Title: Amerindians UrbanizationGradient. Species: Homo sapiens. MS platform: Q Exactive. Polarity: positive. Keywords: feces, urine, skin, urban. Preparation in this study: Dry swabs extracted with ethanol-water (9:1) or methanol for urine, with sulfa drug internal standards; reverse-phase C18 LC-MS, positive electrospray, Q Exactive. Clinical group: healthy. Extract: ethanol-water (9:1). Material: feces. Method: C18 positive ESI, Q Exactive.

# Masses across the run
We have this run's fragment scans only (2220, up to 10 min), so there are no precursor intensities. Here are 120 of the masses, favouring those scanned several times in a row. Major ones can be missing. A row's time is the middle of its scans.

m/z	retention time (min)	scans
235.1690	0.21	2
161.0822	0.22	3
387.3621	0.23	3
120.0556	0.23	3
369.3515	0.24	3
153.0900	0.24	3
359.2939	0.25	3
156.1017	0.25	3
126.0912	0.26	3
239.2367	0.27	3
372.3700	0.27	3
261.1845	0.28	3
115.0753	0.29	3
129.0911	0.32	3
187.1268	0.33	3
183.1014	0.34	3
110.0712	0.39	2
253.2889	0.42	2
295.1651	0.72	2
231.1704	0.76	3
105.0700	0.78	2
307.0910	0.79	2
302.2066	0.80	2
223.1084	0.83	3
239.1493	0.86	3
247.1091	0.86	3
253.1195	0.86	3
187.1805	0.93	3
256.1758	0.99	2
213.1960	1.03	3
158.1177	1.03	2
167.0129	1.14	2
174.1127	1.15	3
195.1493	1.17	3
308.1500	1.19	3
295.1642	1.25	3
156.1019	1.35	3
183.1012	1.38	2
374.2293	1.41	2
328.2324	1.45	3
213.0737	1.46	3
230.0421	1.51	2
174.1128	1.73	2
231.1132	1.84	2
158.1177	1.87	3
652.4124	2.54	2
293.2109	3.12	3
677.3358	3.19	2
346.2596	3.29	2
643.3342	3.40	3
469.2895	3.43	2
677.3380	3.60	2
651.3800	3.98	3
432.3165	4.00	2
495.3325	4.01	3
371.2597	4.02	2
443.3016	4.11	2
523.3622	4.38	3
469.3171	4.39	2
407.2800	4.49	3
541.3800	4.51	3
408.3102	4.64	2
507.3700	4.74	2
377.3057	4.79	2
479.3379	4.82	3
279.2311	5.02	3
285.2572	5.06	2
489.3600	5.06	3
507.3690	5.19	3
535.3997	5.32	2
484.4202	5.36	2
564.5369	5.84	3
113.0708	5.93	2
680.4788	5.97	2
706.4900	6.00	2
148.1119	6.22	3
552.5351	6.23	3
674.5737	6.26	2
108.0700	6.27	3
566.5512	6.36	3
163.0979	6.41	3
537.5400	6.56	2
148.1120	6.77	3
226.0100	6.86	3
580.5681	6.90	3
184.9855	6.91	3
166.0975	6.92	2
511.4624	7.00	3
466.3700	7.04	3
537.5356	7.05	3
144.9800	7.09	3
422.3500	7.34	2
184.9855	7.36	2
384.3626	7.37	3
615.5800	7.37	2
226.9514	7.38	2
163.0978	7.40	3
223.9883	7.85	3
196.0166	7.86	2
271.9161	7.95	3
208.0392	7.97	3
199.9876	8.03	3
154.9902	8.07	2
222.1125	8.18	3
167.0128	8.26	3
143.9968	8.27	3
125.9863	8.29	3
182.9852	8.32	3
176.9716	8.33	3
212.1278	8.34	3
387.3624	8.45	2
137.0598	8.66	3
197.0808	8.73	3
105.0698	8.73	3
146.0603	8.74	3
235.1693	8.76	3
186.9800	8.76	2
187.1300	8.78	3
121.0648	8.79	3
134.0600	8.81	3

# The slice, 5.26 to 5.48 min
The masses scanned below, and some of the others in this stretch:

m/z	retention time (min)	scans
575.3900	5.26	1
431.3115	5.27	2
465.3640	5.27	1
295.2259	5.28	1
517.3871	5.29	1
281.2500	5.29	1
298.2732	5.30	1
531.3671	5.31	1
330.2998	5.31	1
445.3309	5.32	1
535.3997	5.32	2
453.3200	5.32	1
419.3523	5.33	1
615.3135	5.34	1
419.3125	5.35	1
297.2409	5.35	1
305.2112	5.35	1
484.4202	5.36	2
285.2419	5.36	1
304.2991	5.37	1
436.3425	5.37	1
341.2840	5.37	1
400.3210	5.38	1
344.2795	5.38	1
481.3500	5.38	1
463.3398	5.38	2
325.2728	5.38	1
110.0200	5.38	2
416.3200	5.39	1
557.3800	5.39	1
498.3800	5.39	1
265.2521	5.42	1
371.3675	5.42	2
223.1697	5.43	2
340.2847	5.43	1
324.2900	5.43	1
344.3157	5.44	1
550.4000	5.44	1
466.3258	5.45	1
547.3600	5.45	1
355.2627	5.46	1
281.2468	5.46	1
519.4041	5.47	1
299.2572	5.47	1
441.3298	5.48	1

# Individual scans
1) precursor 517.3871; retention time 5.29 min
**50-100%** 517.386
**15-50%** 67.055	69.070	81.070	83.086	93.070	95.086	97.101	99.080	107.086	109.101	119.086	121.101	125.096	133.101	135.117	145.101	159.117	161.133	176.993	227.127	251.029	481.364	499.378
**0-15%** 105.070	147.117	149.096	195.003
Composition C32H53O5+; not identified further.
Annotated peaks:
67.055 C5H7+
69.070 C5H9+
81.070 C6H9+
83.086 C6H11+
93.070 C7H9+
95.086 C7H11+
97.101 C7H13+
99.080 C6H11O+
105.070 C8H9+
107.086 C8H11+
109.101 C8H13+
119.086 C9H11+
125.096 C8H13O+
133.101 C10H13+
135.117 C10H15+
145.101 C11H13+
147.117 C11H15+
149.096 C10H13O+
159.117 C12H15+
161.133 C12H17+
227.127 C12H19O4+
499.378 C32H51O4+
517.386 C32H53O5+ (precursor)
Possible structures for C32H54O6 [M+H-H2O]+ (probability):
C=CC=CC(C)C1OC(=O)CCC=CC(C)C(O)CC(O)C=CC(C)C(O)C(C)CC(C)CCC(O)C1C: 10%
not listed: 90%

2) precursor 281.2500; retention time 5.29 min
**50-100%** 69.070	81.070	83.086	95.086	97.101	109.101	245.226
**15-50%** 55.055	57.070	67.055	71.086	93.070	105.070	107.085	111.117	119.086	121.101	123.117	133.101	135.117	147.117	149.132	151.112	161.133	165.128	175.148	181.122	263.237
Low-mass fragments fit 81.070 C6H9+, 71.086 C5H11+, 69.070 C5H9+, 67.055 C5H7+, 57.070 C4H9+, 55.055 C4H7+.

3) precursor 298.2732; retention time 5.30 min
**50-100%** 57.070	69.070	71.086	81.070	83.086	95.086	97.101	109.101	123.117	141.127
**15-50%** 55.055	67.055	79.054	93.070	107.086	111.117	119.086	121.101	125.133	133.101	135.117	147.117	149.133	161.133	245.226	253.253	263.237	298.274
Composition C18H36NO2+; not identified further. Class: Fatty Acyls.
Annotated peaks:
55.055 C4H7+
57.070 C4H9+
67.055 C5H7+
69.070 C5H9+
71.086 C5H11+
79.054 C6H7+
81.070 C6H9+
83.086 C6H11+
93.070 C7H9+
95.086 C7H11+
97.101 C7H13+
107.086 C8H11+
109.101 C8H13+
111.117 C8H15+
119.086 C9H11+
123.117 C9H15+
125.133 C9H17+
133.101 C10H13+
135.117 C10H15+
141.127 C9H17O+
147.117 C11H15+
149.133 C11H17+
161.133 C12H17+
245.226 C18H29+
253.253 C17H33O+
263.237 C18H31O+
298.274 C18H36NO2+ (precursor)

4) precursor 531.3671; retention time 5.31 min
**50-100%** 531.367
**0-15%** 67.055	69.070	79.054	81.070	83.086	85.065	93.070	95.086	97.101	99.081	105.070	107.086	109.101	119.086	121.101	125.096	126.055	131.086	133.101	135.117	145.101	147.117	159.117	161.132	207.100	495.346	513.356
Composition C32H51O6+; not identified further.
Annotated peaks:
67.055 C5H7+
69.070 C5H9+
79.054 C6H7+
81.070 C6H9+
83.086 C6H11+
85.065 C5H9O+
93.070 C7H9+
95.086 C7H11+
97.101 C7H13+
99.081 C6H11O+
105.070 C8H9+
107.086 C8H11+
109.101 C8H13+
119.086 C9H11+
125.096 C8H13O+
131.086 C10H11+
133.101 C10H13+
135.117 C10H15+
145.101 C11H13+
147.117 C11H15+
159.117 C12H15+
161.132 C12H17+
495.346 C32H47O4+
513.356 C32H49O5+
531.367 C32H51O6+ (precursor)

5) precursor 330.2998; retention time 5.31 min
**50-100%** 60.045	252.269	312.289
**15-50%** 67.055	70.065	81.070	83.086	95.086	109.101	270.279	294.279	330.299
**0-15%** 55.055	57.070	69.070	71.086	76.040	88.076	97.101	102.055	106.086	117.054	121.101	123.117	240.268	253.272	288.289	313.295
C19H40NO3+; most likely C19H39NO3 as [M+H]+. No structure assigned.
Annotated peaks:
55.055 C4H7+
57.070 C4H9+
60.045 C2H6NO+
67.055 C5H7+
69.070 C5H9+
70.065 C4H8N+
71.086 C5H11+
76.040 C2H6NO2+
81.070 C6H9+
83.086 C6H11+
88.076 C4H10NO+
95.086 C7H11+
97.101 C7H13+
102.055 C4H8NO2+
106.086 C4H12NO2+
109.101 C8H13+
117.054 C5H9O3+
123.117 C9H15+
240.268 C16H34N+
252.269 C17H34N+
270.279 C17H36NO+
288.289 C17H38NO2+
294.279 C19H36NO+
312.289 C19H38NO2+
330.299 C19H40NO3+ (precursor)

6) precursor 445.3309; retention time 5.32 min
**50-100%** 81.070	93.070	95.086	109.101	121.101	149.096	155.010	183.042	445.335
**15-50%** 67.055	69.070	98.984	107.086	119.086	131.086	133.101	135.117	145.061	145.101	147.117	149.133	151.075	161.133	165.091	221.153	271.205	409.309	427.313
Losses from the precursor: 2 H2O to 409.309. Low-mass fragments fit 161.133 C12H17+, 149.133 C11H17+, 147.117 C11H15+, 145.101 C11H13+, 145.061 C5H9N2O3+, 135.117 C10H15+, 133.101 C10H13+, 131.086 C10H11+, 119.086 C9H11+, 109.101 C8H13+, 107.086 C8H11+, 95.086 C7H11+, 93.070 C7H9+, 81.070 C6H9+, 69.070 C5H9+, 67.055 C5H7+.

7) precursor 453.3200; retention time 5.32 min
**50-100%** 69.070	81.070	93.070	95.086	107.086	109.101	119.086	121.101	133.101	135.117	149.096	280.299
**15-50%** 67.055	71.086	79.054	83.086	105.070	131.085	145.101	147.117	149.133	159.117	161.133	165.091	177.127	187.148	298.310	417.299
Ion formula probably C26H45O6+.
Annotated peaks:
67.055 C5H7+
69.070 C5H9+
71.086 C5H11+
79.054 C6H7+
81.070 C6H9+
83.086 C6H11+
93.070 C7H9+
95.086 C7H11+
105.070 C8H9+
107.086 C8H11+
109.101 C8H13+
119.086 C9H11+
131.085 C10H11+
133.101 C10H13+
135.117 C10H15+
145.101 C11H13+
147.117 C11H15+
149.096 C10H13O+
149.133 C11H17+
159.117 C12H15+
161.133 C12H17+
165.091 C10H13O2+
177.127 C12H17O+
187.148 C14H19+
417.299 C26H41O4+

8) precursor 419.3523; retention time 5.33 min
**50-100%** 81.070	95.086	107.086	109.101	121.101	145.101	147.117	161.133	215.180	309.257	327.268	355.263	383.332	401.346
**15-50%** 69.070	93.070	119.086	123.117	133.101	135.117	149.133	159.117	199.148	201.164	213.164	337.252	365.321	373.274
Composition C27H47O3+; not identified further.
Annotated peaks:
69.070 C5H9+
81.070 C6H9+
93.070 C7H9+
95.086 C7H11+
107.086 C8H11+
109.101 C8H13+
119.086 C9H11+
123.117 C9H15+
133.101 C10H13+
135.117 C10H15+
145.101 C11H13+
147.117 C11H15+
149.133 C11H17+
159.117 C12H15+
161.133 C12H17+
199.148 C15H19+
201.164 C15H21+
213.164 C16H21+
215.180 C16H23+
365.321 C27H41+
383.332 C27H43O+

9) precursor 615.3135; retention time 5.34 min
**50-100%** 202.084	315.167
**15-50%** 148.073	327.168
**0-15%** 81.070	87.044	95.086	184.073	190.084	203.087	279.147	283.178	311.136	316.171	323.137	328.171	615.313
C33H44N4NaO6+; most likely C33H44N4O6 as [M+Na]+. No structure assigned. Class: Tetrapyrroles and derivatives.
Annotated peaks:
148.073 C7H11NNaO+
202.084 C10H13NNaO2+
615.313 C33H44N4NaO6+ (precursor)
Possible structures for C33H44N4O6 [M+Na]+ (probability):
C=CC1=C(C)C(Cc2[nH]c(CC3=C(CCC(=O)O)C(C)C(=CC4NC(=O)C(C)C4CC)N3)c(CCC(=O)O)c2C)NC1=O: 14%
not listed: 86%

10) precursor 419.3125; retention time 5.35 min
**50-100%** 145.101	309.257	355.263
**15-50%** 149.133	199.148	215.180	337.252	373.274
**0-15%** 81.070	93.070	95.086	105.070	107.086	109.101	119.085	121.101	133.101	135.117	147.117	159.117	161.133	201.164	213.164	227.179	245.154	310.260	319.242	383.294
C26H43O4+; most likely C26H42O4 as [M+H]+. No structure assigned.
Annotated peaks:
81.070 C6H9+
93.070 C7H9+
95.086 C7H11+
105.070 C8H9+
107.086 C8H11+
109.101 C8H13+
119.085 C9H11+
133.101 C10H13+
135.117 C10H15+
145.101 C11H13+
147.117 C11H15+
149.133 C11H17+
159.117 C12H15+
161.133 C12H17+
199.148 C15H19+
201.164 C15H21+
213.164 C16H21+
215.180 C16H23+
227.179 C17H23+
245.154 C16H21O2+
309.257 C23H33+
319.242 C24H31+
337.252 C24H33O+
355.263 C24H35O2+
373.274 C24H37O3+
383.294 C26H39O2+
Possible structures for C26H42O4 [M+H]+ (probability):
CCOC(=O)CCC(C)C1CCC2C3CCC4CC(O)CCC4(C)C3CC(=O)C12C (in silico): 12%
COC(=O)CCC(C)C1CCC2C3CCC4CC(OC)CCC4(C)C3CC(=O)C12C: 4%
not listed: 84%

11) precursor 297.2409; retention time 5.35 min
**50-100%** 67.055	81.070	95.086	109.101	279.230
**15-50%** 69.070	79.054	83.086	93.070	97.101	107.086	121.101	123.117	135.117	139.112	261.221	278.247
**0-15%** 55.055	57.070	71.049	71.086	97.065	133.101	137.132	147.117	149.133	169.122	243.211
Composition C18H33O3+; not identified further.
Annotated peaks:
55.055 C4H7+
57.070 C4H9+
67.055 C5H7+
69.070 C5H9+
71.049 C4H7O+
71.086 C5H11+
79.054 C6H7+
81.070 C6H9+
83.086 C6H11+
93.070 C7H9+
95.086 C7H11+
97.065 C6H9O+
97.101 C7H13+
107.086 C8H11+
109.101 C8H13+
123.117 C9H15+
133.101 C10H13+
135.117 C10H15+
137.132 C10H17+
139.112 C9H15O+
147.117 C11H15+
149.133 C11H17+
169.122 C10H17O2+
243.211 C18H27+
261.221 C18H29O+

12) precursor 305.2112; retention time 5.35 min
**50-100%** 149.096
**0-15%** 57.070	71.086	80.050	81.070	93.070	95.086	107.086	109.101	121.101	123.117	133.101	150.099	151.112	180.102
C19H29O3+; most likely C19H28O3 as [M+H]+. No structure assigned.
Annotated peaks:
149.096 C10H13O+
Possible structures for C19H28O3 [M+H]+ (probability):
Cc1cc(C)c2c(c1C)OC(C)(CCCC(C)C(=O)O)CC2 (in silico): 15%
not listed: 85%

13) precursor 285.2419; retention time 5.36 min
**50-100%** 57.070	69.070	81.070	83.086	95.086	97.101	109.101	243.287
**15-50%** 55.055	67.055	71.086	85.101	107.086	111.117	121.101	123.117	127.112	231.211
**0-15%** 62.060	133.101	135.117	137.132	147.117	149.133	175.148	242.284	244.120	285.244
Composition C17H33O3+; not identified further.
Annotated peaks:
55.055 C4H7+
57.070 C4H9+
67.055 C5H7+
69.070 C5H9+
71.086 C5H11+
81.070 C6H9+
83.086 C6H11+
85.101 C6H13+
95.086 C7H11+
97.101 C7H13+
107.086 C8H11+
109.101 C8H13+
111.117 C8H15+
123.117 C9H15+
127.112 C8H15O+
133.101 C10H13+
135.117 C10H15+
137.132 C10H17+
147.117 C11H15+
149.133 C11H17+
231.211 C17H27+
285.244 C17H33O3+ (precursor)

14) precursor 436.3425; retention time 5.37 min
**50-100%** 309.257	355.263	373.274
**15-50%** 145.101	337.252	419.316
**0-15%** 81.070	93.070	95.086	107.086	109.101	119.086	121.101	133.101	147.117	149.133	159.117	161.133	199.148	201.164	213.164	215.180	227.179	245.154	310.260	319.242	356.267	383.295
Comes out with scan 10, and the two masses fit one molecule, C26H42O4, as [M+H]+ there and [M+NH4]+ here. That would make the ion C26H46NO4+.
Annotated peaks:
81.070 C6H9+
93.070 C7H9+
95.086 C7H11+
107.086 C8H11+
109.101 C8H13+
119.086 C9H11+
133.101 C10H13+
145.101 C11H13+
147.117 C11H15+
149.133 C11H17+
159.117 C12H15+
161.133 C12H17+
199.148 C15H19+
201.164 C15H21+
213.164 C16H21+
215.180 C16H23+
227.179 C17H23+
309.257 C23H33+
319.242 C24H31+
337.252 C24H33O+
355.263 C24H35O2+
373.274 C24H37O3+

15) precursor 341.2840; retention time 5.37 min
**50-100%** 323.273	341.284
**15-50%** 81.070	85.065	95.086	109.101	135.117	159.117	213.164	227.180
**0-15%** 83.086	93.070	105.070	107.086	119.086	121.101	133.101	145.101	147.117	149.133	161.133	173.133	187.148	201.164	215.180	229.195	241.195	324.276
Composition C24H37O+; not identified further.
Annotated peaks:
81.070 C6H9+
83.086 C6H11+
85.065 C5H9O+
93.070 C7H9+
95.086 C7H11+
105.070 C8H9+
107.086 C8H11+
109.101 C8H13+
119.086 C9H11+
133.101 C10H13+
135.117 C10H15+
145.101 C11H13+
147.117 C11H15+
149.133 C11H17+
159.117 C12H15+
161.133 C12H17+
173.133 C13H17+
187.148 C14H19+
201.164 C15H21+
213.164 C16H21+
215.180 C16H23+
227.180 C17H23+
229.195 C17H25+
241.195 C18H25+
323.273 C24H35+
341.284 C24H37O+ (precursor)

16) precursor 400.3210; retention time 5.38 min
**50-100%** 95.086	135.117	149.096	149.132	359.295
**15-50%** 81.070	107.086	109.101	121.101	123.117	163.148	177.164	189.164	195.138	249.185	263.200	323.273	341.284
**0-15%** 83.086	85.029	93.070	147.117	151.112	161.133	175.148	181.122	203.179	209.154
Composition C26H42NO2+; not identified further.
Annotated peaks:
81.070 C6H9+
83.086 C6H11+
85.029 C4H5O2+
93.070 C7H9+
95.086 C7H11+
107.086 C8H11+
109.101 C8H13+
123.117 C9H15+
135.117 C10H15+
147.117 C11H15+
149.096 C10H13O+
149.132 C11H17+
151.112 C10H15O+
161.133 C12H17+
163.148 C12H19+
175.148 C13H19+
177.164 C13H21+
181.122 C11H17O2+
189.164 C14H21+
195.138 C12H19O2+
203.179 C15H23+
209.154 C13H21O2+
249.185 C16H25O2+
263.200 C17H27O2+
323.273 C24H35+
341.284 C24H37O+
359.295 C24H39O2+

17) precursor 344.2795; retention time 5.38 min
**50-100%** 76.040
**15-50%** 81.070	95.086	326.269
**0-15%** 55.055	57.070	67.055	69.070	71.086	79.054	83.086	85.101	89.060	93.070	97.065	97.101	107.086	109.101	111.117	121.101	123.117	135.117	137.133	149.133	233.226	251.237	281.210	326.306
Composition C19H38NO4+; not identified further.
Annotated peaks:
55.055 C4H7+
57.070 C4H9+
67.055 C5H7+
69.070 C5H9+
71.086 C5H11+
76.040 C2H6NO2+
81.070 C6H9+
83.086 C6H11+
93.070 C7H9+
95.086 C7H11+
97.101 C7H13+
107.086 C8H11+
109.101 C8H13+
111.117 C8H15+
123.117 C9H15+
135.117 C10H15+
149.133 C11H17+
233.226 C17H29+
251.237 C17H31O+
326.269 C19H36NO3+

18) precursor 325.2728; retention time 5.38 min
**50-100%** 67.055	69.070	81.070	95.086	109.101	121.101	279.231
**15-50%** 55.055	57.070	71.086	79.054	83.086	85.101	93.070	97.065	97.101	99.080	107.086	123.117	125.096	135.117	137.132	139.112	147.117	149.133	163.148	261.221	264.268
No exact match. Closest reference: FA 18:2;O ([M+H]+ 297.2424), shifted by +28.0313 (+C2H4). Likely C20H36O3, observed as [M+H]+. Most simply C2H4 more (chain two carbons longer, or two methyls), position undetermined. The link is tentative.
Annotated peaks:
55.055 C4H7+
57.070 C4H9+
67.055 C5H7+
69.070 C5H9+
71.086 C5H11+
79.054 C6H7+
81.070 C6H9+
83.086 C6H11+
85.101 C6H13+
93.070 C7H9+
95.086 C7H11+
97.065 C6H9O+
97.101 C7H13+
99.080 C6H11O+
107.086 C8H11+
109.101 C8H13+
123.117 C9H15+
125.096 C8H13O+
135.117 C10H15+
137.132 C10H17+
139.112 C9H15O+
147.117 C11H15+
149.133 C11H17+
163.148 C12H19+
261.221 C18H29O+
279.231 C18H31O2+

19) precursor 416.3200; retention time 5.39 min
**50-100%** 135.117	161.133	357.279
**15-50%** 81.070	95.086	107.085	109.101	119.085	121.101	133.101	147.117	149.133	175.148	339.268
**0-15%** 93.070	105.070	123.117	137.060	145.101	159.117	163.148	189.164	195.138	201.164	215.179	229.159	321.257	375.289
Low-mass fragments fit 163.148 C12H19+, 161.133 C12H17+, 159.117 C12H15+, 149.133 C11H17+, 147.117 C11H15+, 145.101 C11H13+, 135.117 C10H15+, 133.101 C10H13+, 123.117 C9H15+, 119.085 C9H11+, 109.101 C8H13+, 107.085 C8H11+, 105.070 C8H9+, 95.086 C7H11+, 93.070 C7H9+, 81.070 C6H9+.

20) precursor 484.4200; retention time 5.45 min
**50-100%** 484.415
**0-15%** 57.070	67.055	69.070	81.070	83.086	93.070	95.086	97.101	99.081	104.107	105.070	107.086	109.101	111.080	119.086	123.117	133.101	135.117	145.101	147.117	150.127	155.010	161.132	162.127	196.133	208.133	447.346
Low-mass fragments fit 161.132 C12H17+, 150.127 C10H16N+, 147.117 C11H15+, 145.101 C11H13+, 135.117 C10H15+, 133.101 C10H13+, 123.117 C9H15+, 119.086 C9H11+, 109.101 C8H13+, 107.086 C8H11+, 105.070 C8H9+, 104.107 C5H14NO+, 97.101 C7H13+, 95.086 C7H11+, 93.070 C7H9+, 83.086 C6H11+, 81.070 C6H9+, 69.070 C5H9+, 67.055 C5H7+, 57.070 C4H9+. Commonly read as 104.107 (choline), though other structures fit.

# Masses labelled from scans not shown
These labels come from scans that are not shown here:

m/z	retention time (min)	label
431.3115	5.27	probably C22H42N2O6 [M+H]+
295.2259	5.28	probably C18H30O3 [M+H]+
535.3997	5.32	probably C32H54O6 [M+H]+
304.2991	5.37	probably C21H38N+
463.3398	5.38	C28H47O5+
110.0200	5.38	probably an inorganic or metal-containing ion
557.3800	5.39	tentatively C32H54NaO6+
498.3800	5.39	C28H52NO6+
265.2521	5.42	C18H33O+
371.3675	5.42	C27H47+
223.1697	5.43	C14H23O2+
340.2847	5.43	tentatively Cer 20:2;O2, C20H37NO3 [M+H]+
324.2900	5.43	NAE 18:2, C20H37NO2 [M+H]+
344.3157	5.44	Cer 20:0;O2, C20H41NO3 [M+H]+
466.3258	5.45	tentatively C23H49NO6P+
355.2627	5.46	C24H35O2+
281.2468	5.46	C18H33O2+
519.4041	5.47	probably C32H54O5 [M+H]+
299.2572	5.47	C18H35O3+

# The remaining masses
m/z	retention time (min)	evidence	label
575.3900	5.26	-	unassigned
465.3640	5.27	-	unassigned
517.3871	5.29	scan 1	C32H53O5+
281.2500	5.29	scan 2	unassigned
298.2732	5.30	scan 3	C18H36NO2+
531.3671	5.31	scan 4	C32H51O6+
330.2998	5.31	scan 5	probably C19H39NO3 [M+H]+
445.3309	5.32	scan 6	unassigned
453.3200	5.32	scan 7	tentatively C26H45O6+
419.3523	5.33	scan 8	C27H47O3+
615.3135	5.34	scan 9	probably C33H44N4O6 [M+Na]+
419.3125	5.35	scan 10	probably C26H42O4 [M+H]+
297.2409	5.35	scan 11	C18H33O3+
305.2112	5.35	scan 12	probably C19H28O3 [M+H]+
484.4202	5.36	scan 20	unassigned
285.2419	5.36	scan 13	C17H33O3+
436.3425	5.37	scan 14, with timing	probably [M+NH4]+ of the molecule that gives 419.3125 (C26H42O4)
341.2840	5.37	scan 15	C24H37O+
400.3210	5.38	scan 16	C26H42NO2+
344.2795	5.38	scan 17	C19H38NO4+
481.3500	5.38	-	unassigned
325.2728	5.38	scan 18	probably C20H36O3 [M+H]+
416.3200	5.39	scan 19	unassigned
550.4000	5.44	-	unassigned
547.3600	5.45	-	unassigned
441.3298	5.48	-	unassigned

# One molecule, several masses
- At 5.35 min, 2 masses probably come from one molecule, C26H42O4: 419.3125 [M+H]+ and 436.3425 [M+NH4]+.